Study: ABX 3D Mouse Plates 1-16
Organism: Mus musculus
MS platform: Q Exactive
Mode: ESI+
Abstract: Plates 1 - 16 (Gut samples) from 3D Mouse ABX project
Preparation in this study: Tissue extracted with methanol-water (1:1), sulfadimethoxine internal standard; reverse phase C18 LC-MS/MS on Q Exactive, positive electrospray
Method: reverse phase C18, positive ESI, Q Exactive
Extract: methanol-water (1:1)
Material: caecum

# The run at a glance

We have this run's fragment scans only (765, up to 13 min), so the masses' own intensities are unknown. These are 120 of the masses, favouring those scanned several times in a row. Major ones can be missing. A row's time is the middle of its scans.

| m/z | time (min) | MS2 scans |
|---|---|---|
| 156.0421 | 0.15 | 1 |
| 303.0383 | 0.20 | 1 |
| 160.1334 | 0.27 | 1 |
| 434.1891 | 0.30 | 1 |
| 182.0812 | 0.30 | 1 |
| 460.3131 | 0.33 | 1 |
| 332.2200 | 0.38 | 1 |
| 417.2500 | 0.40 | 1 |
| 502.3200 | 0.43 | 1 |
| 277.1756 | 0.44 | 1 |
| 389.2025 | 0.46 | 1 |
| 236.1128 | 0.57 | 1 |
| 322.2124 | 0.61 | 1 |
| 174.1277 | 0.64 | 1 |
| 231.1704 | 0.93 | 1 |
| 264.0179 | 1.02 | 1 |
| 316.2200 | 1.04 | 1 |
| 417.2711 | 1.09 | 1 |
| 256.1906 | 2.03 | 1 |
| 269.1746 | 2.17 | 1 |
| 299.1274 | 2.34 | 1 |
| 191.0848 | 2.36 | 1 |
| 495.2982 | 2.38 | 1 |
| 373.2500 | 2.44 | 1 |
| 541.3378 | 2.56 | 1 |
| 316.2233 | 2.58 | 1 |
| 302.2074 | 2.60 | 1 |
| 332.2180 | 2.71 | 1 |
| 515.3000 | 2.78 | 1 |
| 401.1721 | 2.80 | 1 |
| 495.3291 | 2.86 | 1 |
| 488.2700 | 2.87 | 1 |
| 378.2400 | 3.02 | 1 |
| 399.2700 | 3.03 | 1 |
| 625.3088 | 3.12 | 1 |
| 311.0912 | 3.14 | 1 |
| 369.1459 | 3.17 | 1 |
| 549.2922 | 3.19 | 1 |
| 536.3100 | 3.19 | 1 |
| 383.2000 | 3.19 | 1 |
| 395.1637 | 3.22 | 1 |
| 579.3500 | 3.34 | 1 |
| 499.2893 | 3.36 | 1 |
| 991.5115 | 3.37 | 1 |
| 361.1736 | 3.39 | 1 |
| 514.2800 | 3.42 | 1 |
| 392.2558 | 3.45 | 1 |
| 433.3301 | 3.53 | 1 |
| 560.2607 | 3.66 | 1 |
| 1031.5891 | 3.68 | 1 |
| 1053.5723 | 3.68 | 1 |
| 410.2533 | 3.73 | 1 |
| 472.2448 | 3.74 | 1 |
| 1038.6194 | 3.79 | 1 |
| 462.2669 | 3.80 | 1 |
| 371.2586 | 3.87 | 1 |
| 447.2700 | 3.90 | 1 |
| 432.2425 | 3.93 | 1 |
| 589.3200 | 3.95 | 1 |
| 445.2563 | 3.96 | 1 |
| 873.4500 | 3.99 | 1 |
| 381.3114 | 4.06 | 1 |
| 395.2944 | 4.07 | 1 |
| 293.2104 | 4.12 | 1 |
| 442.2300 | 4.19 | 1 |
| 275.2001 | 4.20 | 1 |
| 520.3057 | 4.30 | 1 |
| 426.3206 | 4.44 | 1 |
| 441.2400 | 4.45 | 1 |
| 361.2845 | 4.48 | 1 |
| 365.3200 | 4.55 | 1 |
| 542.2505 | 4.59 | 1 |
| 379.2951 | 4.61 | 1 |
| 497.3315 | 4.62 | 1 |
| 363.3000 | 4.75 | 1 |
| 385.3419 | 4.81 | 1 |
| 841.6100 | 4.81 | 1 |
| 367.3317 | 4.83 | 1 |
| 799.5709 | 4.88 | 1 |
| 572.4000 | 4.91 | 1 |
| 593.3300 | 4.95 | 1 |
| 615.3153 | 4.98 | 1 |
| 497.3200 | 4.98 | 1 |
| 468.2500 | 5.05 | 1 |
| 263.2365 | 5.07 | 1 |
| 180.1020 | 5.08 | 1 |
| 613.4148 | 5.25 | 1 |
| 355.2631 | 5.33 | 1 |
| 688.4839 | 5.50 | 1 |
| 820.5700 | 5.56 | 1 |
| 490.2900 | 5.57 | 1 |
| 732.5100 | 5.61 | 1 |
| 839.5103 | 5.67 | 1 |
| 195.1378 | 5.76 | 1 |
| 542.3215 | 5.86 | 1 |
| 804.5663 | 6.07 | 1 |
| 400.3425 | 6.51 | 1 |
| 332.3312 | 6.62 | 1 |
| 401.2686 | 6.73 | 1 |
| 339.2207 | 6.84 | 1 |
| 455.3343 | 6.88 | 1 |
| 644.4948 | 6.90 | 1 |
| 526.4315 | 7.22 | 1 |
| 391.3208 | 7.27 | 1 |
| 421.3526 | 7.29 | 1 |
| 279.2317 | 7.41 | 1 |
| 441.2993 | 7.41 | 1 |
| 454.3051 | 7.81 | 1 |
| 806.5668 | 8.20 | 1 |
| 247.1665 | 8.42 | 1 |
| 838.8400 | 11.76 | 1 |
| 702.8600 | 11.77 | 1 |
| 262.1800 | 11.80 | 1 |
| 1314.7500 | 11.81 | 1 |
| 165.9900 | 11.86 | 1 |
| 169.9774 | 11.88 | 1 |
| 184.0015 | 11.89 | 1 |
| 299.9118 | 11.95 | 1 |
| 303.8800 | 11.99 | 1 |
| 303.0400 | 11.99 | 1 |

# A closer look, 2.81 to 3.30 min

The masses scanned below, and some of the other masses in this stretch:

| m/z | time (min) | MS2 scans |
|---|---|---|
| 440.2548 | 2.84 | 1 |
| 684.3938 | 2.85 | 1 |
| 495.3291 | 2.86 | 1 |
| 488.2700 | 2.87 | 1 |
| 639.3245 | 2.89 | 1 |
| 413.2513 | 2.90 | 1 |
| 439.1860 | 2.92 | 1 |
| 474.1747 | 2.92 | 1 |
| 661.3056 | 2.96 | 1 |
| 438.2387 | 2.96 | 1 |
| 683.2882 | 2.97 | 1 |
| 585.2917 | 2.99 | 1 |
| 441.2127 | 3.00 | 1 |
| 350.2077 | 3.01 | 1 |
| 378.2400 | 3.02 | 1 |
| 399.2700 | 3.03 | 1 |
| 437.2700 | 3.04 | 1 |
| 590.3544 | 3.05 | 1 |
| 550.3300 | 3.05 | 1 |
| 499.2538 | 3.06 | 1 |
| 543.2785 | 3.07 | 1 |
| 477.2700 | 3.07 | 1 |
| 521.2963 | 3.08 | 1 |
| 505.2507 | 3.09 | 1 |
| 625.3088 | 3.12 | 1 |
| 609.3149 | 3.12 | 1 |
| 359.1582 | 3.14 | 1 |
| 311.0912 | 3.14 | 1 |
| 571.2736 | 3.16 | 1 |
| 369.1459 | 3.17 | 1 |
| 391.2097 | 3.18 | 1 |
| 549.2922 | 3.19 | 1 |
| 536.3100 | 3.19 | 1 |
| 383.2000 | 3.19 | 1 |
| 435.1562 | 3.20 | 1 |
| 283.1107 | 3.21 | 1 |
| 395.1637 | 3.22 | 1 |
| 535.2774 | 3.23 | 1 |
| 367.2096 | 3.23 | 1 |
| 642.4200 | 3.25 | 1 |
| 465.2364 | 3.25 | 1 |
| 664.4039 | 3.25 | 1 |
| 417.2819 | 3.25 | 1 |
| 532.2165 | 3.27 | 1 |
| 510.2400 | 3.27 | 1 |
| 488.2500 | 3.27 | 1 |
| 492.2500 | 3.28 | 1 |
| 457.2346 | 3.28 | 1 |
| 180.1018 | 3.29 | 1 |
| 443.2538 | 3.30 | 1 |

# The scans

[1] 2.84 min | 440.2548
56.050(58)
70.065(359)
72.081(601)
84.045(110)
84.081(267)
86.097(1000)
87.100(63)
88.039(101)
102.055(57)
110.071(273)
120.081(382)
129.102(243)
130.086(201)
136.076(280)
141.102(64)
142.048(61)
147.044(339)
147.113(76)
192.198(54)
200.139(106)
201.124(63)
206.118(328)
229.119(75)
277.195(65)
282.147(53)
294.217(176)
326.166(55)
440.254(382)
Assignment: Ion C25H34N3O4+, likely [M+H]+ of C25H33N3O4; structure open. This scan alone may not settle the call.
Peak formulas, by exact mass:
- m/z 56.050 C3H6N+
- m/z 70.065 C4H8N+
- m/z 72.081 C4H10N+
- m/z 84.045 C4H6NO+
- m/z 84.081 C5H10N+
- m/z 86.097 C5H12N+
- m/z 88.039 C3H6NO2+
- m/z 102.055 C4H8NO2+
- m/z 110.071 C5H8N3+
- m/z 120.081 C8H10N+
- m/z 129.102 C6H13N2O+
- m/z 130.086 C6H12NO2+
- m/z 136.076 C8H10NO+
- m/z 141.102 C7H13N2O+
- m/z 147.044 C9H7O2+
- m/z 147.113 C6H15N2O2+
- m/z 200.139 C9H18N3O2+
- m/z 201.124 C9H17N2O3+
- m/z 206.118 C12H16NO2+
- m/z 229.119 C10H17N2O4+
- m/z 277.195 C21H25+
- m/z 294.217 C16H28N3O2+
- m/z 326.166 C22H20N3+
- m/z 440.254 precursor

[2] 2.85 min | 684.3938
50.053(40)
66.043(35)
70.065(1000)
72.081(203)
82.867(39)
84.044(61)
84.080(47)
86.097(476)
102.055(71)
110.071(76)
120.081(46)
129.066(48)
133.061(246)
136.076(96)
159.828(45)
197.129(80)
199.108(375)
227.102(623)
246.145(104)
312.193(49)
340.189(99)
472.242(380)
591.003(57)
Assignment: Ion C31H54N7O10+, likely [M+H]+ of C31H53N7O10; structure open. Class: Carboxylic acids and derivatives.
Peak formulas, by exact mass:
- m/z 70.065 C4H8N+
- m/z 72.081 C4H10N+
- m/z 84.044 C4H6NO+
- m/z 84.080 C5H10N+
- m/z 86.097 C5H12N+
- m/z 102.055 C4H8NO2+
- m/z 110.071 C5H8N3+
- m/z 120.081 C8H10N+
- m/z 129.066 C5H9N2O2+
- m/z 133.061 C4H9N2O3+
- m/z 136.076 C8H10NO+
- m/z 197.129 C10H17N2O2+
- m/z 199.108 C9H15N2O3+
- m/z 227.102 C10H15N2O4+
- m/z 246.145 C10H20N3O4+
- m/z 472.242 C20H34N5O8+

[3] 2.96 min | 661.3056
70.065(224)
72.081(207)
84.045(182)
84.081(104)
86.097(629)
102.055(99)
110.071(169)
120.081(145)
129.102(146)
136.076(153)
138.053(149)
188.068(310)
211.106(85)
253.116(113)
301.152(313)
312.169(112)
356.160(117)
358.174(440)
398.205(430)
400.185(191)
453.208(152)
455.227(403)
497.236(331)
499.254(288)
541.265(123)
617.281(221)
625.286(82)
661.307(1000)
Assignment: Ion C30H46N4NaO11+, likely [M+Na]+ of C30H46N4O11; structure open.
Possible structures for C30H46N4O11 [M+Na]+ (probability):
- 0.09 CC(C)CC(NC(=O)C(NCC(=O)C(O)C(O)C(O)CO)C(C)O)C(=O)NC(Cc1ccccc1)C(=O)N1CCCC1C(=O)O (in silico)
- 0.07 CC(C)CC(NC(=O)C1CCCN1C(=O)C(NCC(=O)C(O)C(O)C(O)CO)C(C)O)C(=O)NC(Cc1ccccc1)C(=O)O (in silico)
- 0.84 not listed
Peak formulas, by exact mass:
- m/z 70.065 C4H8N+
- m/z 72.081 C4H10N+
- m/z 84.045 C4H6NO+
- m/z 84.081 C5H10N+
- m/z 86.097 C5H12N+
- m/z 102.055 C4H8NO2+
- m/z 110.071 C5H8N3+
- m/z 120.081 C8H10N+
- m/z 129.102 C6H13N2O+
- m/z 136.076 C8H10NO+
- m/z 138.053 C5H9NNaO2+
- m/z 188.068 C9H11NNaO2+
- m/z 211.106 C8H16N2NaO3+
- m/z 253.116 C10H18N2NaO4+
- m/z 312.169 C16H23N3NaO2+
- m/z 358.174 C17H25N3NaO4+
- m/z 398.205 C20H29N3NaO4+
- m/z 661.307 precursor

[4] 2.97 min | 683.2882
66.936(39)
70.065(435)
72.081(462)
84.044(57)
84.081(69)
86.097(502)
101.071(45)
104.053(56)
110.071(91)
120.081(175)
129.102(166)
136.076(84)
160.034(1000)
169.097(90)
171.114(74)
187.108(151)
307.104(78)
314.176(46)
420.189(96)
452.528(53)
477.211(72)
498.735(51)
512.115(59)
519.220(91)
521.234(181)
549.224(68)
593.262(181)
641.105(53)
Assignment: Comes out with scan 3, and together they fit one molecule, C30H46N4O11, as [M+Na]+ there and [M+2Na-H]+ here. From this scan alone: Precursor loses C6H10O5 to 521.234. By mass alone: 136.076 C8H10NO+, 120.081 C8H10N+, 110.071 C5H8N3+, 86.097 C5H12N+, 84.081 C5H10N+, 84.044 C4H6NO+, 72.081 C4H10N+, 70.065 C4H8N+. No formula scored well. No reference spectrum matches.

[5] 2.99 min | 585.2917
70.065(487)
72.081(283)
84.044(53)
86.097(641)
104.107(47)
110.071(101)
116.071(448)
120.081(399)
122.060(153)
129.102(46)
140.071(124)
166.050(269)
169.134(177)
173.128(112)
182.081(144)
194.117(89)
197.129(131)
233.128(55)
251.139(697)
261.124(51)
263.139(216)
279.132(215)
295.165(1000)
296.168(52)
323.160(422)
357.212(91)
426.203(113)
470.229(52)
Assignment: By mass alone: 169.134 C9H17N2O+, 140.071 C7H10NO2+, 122.060 C7H8NO+, 120.081 C8H10N+, 116.071 C5H10NO2+, 110.071 C5H8N3+, 86.097 C5H12N+, 84.044 C4H6NO+, 72.081 C4H10N+, 70.065 C4H8N+. No formula scored well. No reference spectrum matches.

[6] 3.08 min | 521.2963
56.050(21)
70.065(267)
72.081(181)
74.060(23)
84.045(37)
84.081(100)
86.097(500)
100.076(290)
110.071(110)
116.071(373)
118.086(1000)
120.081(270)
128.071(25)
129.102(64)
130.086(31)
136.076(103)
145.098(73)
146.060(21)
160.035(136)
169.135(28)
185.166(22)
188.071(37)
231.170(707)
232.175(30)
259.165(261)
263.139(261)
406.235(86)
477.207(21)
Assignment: Ion C26H41N4O7+, likely [M+H]+ of C26H40N4O7; structure open. Class: Carboxylic acids and derivatives.
Peak formulas, by exact mass:
- m/z 70.065 C4H8N+
- m/z 72.081 C4H10N+
- m/z 84.081 C5H10N+
- m/z 86.097 C5H12N+
- m/z 100.076 C5H10NO+
- m/z 110.071 C5H8N3+
- m/z 116.071 C5H10NO2+
- m/z 118.086 C5H12NO2+
- m/z 120.081 C8H10N+
- m/z 129.102 C6H13N2O+
- m/z 136.076 C8H10NO+
- m/z 145.098 C6H13N2O2+
- m/z 160.035 C4H6N3O4+
- m/z 231.170 C11H23N2O3+
- m/z 259.165 C12H23N2O4+
- m/z 263.139 C14H19N2O3+

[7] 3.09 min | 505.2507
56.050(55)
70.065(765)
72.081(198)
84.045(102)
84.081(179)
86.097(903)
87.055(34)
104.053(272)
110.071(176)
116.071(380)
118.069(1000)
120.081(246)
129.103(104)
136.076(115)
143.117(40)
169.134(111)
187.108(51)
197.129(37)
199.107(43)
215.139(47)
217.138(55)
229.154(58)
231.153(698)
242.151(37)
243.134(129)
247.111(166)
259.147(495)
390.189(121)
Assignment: By mass alone: 169.134 C9H17N2O+, 136.076 C8H10NO+, 129.103 C6H13N2O+, 120.081 C8H10N+, 116.071 C5H10NO2+, 110.071 C5H8N3+, 86.097 C5H12N+, 84.081 C5H10N+, 84.045 C4H6NO+, 72.081 C4H10N+, 70.065 C4H8N+, 56.050 C3H6N+. No formula scored well. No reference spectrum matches.

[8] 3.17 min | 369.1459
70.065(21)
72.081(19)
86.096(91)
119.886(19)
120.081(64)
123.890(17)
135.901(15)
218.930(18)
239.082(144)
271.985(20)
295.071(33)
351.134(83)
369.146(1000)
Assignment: By mass alone: 120.081 C8H10N+, 86.096 C5H12N+, 72.081 C4H10N+, 70.065 C4H8N+. Tentative formulas, best first: C20H21N2O5+ 0.28. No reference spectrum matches.

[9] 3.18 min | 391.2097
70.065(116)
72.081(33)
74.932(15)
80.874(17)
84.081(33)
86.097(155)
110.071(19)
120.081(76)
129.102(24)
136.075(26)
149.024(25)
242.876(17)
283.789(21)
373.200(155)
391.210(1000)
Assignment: Precursor loses H2O to 373.200. By mass alone: 120.081 C8H10N+, 110.071 C5H8N3+, 86.097 C5H12N+, 84.081 C5H10N+, 72.081 C4H10N+, 70.065 C4H8N+. Tentative formulas, best first: C21H28N4NaO2+ 0.12. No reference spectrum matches.

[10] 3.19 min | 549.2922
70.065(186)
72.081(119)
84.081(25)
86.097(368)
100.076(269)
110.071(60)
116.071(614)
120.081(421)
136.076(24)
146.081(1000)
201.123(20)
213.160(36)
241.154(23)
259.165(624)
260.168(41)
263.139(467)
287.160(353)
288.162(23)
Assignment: Composition C27H41N4O8+; not identified further.
Peak formulas, by exact mass:
- m/z 70.065 C4H8N+
- m/z 72.081 C4H10N+
- m/z 86.097 C5H12N+
- m/z 100.076 C5H10NO+
- m/z 110.071 C5H8N3+
- m/z 116.071 C5H10NO2+
- m/z 120.081 C8H10N+
- m/z 146.081 C6H12NO3+
- m/z 259.165 C12H23N2O4+
- m/z 263.139 C14H19N2O3+
- m/z 287.160 C13H23N2O5+

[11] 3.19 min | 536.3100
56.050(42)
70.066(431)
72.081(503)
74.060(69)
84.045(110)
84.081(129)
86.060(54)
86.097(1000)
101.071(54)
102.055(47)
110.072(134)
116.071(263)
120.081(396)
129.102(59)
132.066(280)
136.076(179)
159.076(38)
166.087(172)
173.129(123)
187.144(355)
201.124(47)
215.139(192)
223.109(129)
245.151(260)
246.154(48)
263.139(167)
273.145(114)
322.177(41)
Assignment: Ion C26H42N5O7+, likely [M+H]+ of C26H41N5O7; structure open.
Peak formulas, by exact mass:
- m/z 56.050 C3H6N+
- m/z 70.066 C4H8N+
- m/z 72.081 C4H10N+
- m/z 74.060 C3H8NO+
- m/z 84.045 C4H6NO+
- m/z 84.081 C5H10N+
- m/z 86.060 C4H8NO+
- m/z 86.097 C5H12N+
- m/z 101.071 C4H9N2O+
- m/z 102.055 C4H8NO2+
- m/z 110.072 C5H8N3+
- m/z 116.071 C5H10NO2+
- m/z 120.081 C8H10N+
- m/z 129.102 C6H13N2O+
- m/z 132.066 C5H10NO3+
- m/z 136.076 C8H10NO+
- m/z 166.087 C9H12NO2+
- m/z 173.129 C8H17N2O2+
- m/z 187.144 C9H19N2O2+
- m/z 201.124 C9H17N2O3+
- m/z 215.139 C10H19N2O3+
- m/z 223.109 C11H15N2O3+
- m/z 245.151 C11H21N2O4+
- m/z 263.139 C14H19N2O3+
- m/z 273.145 C12H21N2O5+
- m/z 322.177 C16H24N3O4+

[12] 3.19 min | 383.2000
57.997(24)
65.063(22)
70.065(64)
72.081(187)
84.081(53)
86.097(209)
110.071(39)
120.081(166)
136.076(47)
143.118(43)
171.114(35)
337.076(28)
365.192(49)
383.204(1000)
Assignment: By mass alone: 143.118 C7H15N2O+, 120.081 C8H10N+, 86.097 C5H12N+, 84.081 C5H10N+, 72.081 C4H10N+, 70.065 C4H8N+. No formula scored well. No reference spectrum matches.

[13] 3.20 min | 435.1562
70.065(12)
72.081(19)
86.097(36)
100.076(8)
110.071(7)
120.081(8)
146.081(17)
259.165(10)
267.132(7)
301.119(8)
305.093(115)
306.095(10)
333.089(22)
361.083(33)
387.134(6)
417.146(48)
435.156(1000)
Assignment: Ion C19H28N2NaO6S+, likely [M+Na]+ of C19H28N2O6S; structure open.
Possible structures for C19H28N2O6S [M+Na]+ (probability):
- 0.17 CC(C)(CO)C(O)C(=O)NCCC(=O)NCCSC(=O)C(O)c1ccccc1 (in silico)
- 0.05 CC(C)(CO)C(O)C(=O)NCCC(=O)NCCSC(=O)Cc1ccc(O)cc1 (in silico)
- 0.78 not listed
Peak formulas, by exact mass:
- m/z 70.065 C4H8N+
- m/z 72.081 C4H10N+
- m/z 86.097 C5H12N+
- m/z 100.076 C5H10NO+
- m/z 120.081 C8H10N+
- m/z 146.081 C6H12NO3+
- m/z 259.165 C12H23N2O4+
- m/z 267.132 C11H20N2NaO4+
- m/z 305.093 C13H18N2NaO3S+
- m/z 333.089 C14H18N2NaO4S+
- m/z 361.083 C15H18N2NaO5S+ (loss of C4H10O)
- m/z 387.134 C18H24N2NaO4S+ (loss of CH4O2)
- m/z 417.146 C19H26N2NaO5S+ (loss of H2O)
- m/z 435.156 precursor

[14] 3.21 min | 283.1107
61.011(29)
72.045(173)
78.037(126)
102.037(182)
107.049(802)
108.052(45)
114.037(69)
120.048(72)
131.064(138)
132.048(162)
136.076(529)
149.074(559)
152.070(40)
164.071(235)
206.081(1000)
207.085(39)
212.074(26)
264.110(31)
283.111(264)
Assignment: Ion C13H19N2O3S+, likely [M+H]+ of C13H18N2O3S; structure open.
Possible structures for C13H18N2O3S [M+H]+ (probability):
- 0.12 O=C(CCN=C(O)Cc1ccc(O)cc1)NCCS (in silico)
- 0.88 not listed
Peak formulas, by exact mass:
- m/z 72.045 C3H6NO+
- m/z 78.037 C2H8NS+
- m/z 102.037 C4H8NS+
- m/z 107.049 C7H7O+
- m/z 114.037 C5H8NS+
- m/z 120.048 C4H10NOS+
- m/z 131.064 C5H11N2S+
- m/z 132.048 C5H10NOS+
- m/z 136.076 C8H10NO+
- m/z 149.074 C5H13N2OS+
- m/z 164.071 C9H10NO2+
- m/z 206.081 C11H12NO3+ (loss of C2H7NS)
- m/z 283.111 precursor

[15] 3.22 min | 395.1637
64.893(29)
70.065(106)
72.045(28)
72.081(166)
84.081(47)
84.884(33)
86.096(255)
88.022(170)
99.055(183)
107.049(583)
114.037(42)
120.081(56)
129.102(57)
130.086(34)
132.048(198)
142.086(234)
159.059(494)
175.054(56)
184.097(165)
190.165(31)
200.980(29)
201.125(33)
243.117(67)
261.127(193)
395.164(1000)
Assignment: Composition C19H27N2O5S+; not identified further.
Peak formulas, by exact mass:
- m/z 70.065 C4H8N+
- m/z 72.045 C3H6NO+
- m/z 72.081 C4H10N+
- m/z 84.081 C5H10N+
- m/z 86.096 C5H12N+
- m/z 88.022 C3H6NS+
- m/z 99.055 C4H7N2O+
- m/z 107.049 C7H7O+
- m/z 114.037 C5H8NS+
- m/z 120.081 C8H10N+
- m/z 129.102 C6H13N2O+
- m/z 130.086 C6H12NO2+
- m/z 132.048 C5H10NOS+
- m/z 142.086 C7H12NO2+
- m/z 159.059 C6H11N2OS+
- m/z 184.097 C9H14NO3+
- m/z 243.117 C11H19N2O2S+
- m/z 261.127 C11H21N2O3S+
- m/z 395.164 precursor

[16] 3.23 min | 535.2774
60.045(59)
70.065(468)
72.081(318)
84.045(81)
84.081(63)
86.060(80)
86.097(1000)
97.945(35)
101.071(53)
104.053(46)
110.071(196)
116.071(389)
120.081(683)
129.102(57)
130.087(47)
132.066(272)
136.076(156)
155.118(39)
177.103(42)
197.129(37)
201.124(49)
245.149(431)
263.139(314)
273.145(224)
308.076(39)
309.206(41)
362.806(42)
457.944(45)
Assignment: By mass alone: 136.076 C8H10NO+, 132.066 C5H10NO3+, 120.081 C8H10N+, 116.071 C5H10NO2+, 110.071 C5H8N3+, 101.071 C4H9N2O+, 86.097 C5H12N+, 86.060 C4H8NO+, 84.081 C5H10N+, 84.045 C4H6NO+, 72.081 C4H10N+, 70.065 C4H8N+, 60.045 C2H6NO+. No formula scored well. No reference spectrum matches.

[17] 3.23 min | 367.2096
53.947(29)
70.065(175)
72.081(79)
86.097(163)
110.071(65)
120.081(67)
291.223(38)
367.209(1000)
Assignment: By mass alone: 120.081 C8H10N+, 110.071 C5H8N3+, 86.097 C5H12N+, 72.081 C4H10N+, 70.065 C4H8N+. No formula scored well. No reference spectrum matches.

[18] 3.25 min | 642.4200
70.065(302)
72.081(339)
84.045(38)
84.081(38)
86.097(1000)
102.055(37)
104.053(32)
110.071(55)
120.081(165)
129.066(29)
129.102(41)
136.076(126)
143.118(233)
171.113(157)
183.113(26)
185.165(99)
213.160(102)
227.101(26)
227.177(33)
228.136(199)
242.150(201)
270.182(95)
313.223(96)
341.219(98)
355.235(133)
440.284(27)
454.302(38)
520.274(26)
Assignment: Ion C30H56N7O8+, likely [M+H]+ of C30H55N7O8; structure open.
Peak formulas, by exact mass:
- m/z 70.065 C4H8N+
- m/z 72.081 C4H10N+
- m/z 86.097 C5H12N+
- m/z 110.071 C5H8N3+
- m/z 120.081 C8H10N+
- m/z 129.102 C6H13N2O+
- m/z 136.076 C8H10NO+
- m/z 143.118 C7H15N2O+
- m/z 171.113 C8H15N2O2+
- m/z 185.165 C10H21N2O+
- m/z 213.160 C11H21N2O2+
- m/z 242.150 C11H20N3O3+
- m/z 270.182 C13H24N3O3+
- m/z 313.223 C15H29N4O3+
- m/z 355.235 C17H31N4O4+

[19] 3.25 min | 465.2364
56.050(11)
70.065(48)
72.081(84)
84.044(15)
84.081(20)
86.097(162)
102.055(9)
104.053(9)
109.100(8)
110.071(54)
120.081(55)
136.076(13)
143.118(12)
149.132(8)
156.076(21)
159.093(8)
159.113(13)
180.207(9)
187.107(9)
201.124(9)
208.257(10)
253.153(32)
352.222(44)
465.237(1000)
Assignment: Ion C25H34N2NaO5+, likely [M+Na]+ of C25H34N2O5; structure open. Another ion of the same compound would help confirm this.
Peak formulas, by exact mass:
- m/z 56.050 C3H6N+
- m/z 70.065 C4H8N+
- m/z 72.081 C4H10N+
- m/z 84.044 C4H6NO+
- m/z 84.081 C5H10N+
- m/z 86.097 C5H12N+
- m/z 102.055 C4H8NO2+
- m/z 120.081 C8H10N+
- m/z 136.076 C8H10NO+
- m/z 143.118 C7H15N2O+
- m/z 149.132 C11H17+
- m/z 159.113 C7H15N2O2+
- m/z 187.107 C8H15N2O3+
- m/z 201.124 C9H17N2O3+
- m/z 253.153 C11H22N2NaO3+
- m/z 465.237 precursor

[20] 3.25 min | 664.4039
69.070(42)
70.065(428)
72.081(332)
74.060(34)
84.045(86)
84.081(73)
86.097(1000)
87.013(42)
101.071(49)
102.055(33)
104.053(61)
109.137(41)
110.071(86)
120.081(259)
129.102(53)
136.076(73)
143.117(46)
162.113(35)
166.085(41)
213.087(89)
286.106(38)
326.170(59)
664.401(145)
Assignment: Appears at about the same time as scan 18, and the two masses fit one molecule, C30H55N7O8, as [M+H]+ there and [M+Na]+ here. So this ion is probably C30H55N7NaO8+.
Peak formulas, by exact mass:
- m/z 69.070 C5H9+
- m/z 70.065 C4H8N+
- m/z 72.081 C4H10N+
- m/z 84.045 C4H6NO+
- m/z 84.081 C5H10N+
- m/z 86.097 C5H12N+
- m/z 101.071 C4H9N2O+
- m/z 110.071 C5H8N3+
- m/z 120.081 C8H10N+
- m/z 129.102 C6H13N2O+
- m/z 136.076 C8H10NO+
- m/z 664.401 precursor

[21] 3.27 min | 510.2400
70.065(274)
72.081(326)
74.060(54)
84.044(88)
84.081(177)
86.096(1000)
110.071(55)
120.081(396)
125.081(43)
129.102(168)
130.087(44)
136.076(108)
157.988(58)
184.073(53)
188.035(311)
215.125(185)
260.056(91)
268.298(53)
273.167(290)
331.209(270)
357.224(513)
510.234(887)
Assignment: By mass alone: 136.076 C8H10NO+, 120.081 C8H10N+, 110.071 C5H8N3+, 86.096 C5H12N+, 84.081 C5H10N+, 84.044 C4H6NO+, 74.060 C3H8NO+, 72.081 C4H10N+, 70.065 C4H8N+. Tentative formulas, best first: C19H36N5O11+ 0.10. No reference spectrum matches.

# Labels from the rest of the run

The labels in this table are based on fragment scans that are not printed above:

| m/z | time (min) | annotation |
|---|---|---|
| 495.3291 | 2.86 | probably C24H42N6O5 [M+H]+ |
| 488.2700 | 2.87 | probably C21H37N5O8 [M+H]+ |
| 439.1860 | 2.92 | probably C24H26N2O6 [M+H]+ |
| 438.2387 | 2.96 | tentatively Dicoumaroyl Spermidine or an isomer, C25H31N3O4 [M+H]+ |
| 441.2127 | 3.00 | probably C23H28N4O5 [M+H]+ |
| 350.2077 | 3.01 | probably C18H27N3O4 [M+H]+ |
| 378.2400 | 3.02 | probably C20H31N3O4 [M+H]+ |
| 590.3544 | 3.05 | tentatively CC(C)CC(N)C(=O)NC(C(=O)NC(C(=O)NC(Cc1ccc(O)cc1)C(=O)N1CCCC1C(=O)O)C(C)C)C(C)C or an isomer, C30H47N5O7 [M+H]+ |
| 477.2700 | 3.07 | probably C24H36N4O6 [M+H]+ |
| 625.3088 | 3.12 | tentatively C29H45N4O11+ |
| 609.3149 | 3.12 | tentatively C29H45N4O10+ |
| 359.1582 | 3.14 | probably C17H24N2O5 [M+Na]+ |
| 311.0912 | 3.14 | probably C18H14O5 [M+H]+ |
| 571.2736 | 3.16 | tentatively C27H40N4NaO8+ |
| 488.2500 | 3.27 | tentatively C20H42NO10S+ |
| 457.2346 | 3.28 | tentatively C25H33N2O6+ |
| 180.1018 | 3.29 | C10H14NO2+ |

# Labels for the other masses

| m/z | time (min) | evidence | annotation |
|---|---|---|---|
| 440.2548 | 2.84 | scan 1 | probably C25H33N3O4 [M+H]+ |
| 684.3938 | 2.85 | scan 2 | probably C31H53N7O10 [M+H]+ |
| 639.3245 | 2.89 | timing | probably [M+H]+ of the molecule that gives 661.3056 (C30H46N4O11) |
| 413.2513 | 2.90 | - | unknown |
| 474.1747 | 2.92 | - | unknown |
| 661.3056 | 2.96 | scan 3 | probably C30H46N4O11 [M+Na]+ |
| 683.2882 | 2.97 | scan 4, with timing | probably [M+2Na-H]+ of the molecule that gives 661.3056 (C30H46N4O11) |
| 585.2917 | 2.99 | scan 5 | unknown |
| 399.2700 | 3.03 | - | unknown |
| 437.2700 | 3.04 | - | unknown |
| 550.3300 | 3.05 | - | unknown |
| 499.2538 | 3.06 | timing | probably [M+Na]+ of the molecule that gives 477.2700 (C24H36N4O6) |
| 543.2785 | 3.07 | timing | probably [M+Na]+ of the molecule that gives 521.2963 (C26H40N4O7) |
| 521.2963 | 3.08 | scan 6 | probably C26H40N4O7 [M+H]+ |
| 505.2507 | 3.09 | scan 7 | unknown |
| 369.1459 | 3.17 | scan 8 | unknown |
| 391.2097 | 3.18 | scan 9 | unknown |
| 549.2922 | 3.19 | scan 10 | C27H41N4O8+ |
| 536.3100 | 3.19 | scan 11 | probably C26H41N5O7 [M+H]+ |
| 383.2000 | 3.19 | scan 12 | unknown |
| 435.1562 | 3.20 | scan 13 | probably C19H28N2O6S [M+Na]+ |
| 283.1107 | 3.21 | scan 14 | probably C13H18N2O3S [M+H]+ |
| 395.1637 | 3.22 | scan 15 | C19H27N2O5S+ |
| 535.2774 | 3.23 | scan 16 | unknown |
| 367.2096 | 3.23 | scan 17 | unknown |
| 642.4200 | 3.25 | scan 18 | probably C30H55N7O8 [M+H]+ |
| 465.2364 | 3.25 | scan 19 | probably C25H34N2O5 [M+Na]+ |
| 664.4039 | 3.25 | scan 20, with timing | probably [M+Na]+ of the molecule that gives 642.4200 (C30H55N7O8) |
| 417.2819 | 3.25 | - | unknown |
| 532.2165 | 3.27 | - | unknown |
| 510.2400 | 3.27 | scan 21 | unknown |
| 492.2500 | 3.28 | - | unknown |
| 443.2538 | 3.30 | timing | probably [M+H]+ of the molecule that gives 465.2364 (C25H34N2O5) |

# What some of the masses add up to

- At 2.96 min, 3 masses probably come from one molecule, C30H46N4O11: 661.3056 [M+Na]+, 639.3245 [M+H]+ and 683.2882 [M+2Na-H]+.
- At 3.07 min, 2 masses probably come from one molecule, C24H36N4O6: 477.2700 [M+H]+ and 499.2538 [M+Na]+.
- At 3.08 min, 2 masses probably come from one molecule, C26H40N4O7: 521.2963 [M+H]+ and 543.2785 [M+Na]+.
- At 3.25 min, 2 masses probably come from one molecule, C30H55N7O8: 642.4200 [M+H]+ and 664.4039 [M+Na]+.
- At 3.25 min, 2 masses probably come from one molecule, C25H34N2O5: 465.2364 [M+Na]+ and 443.2538 [M+H]+.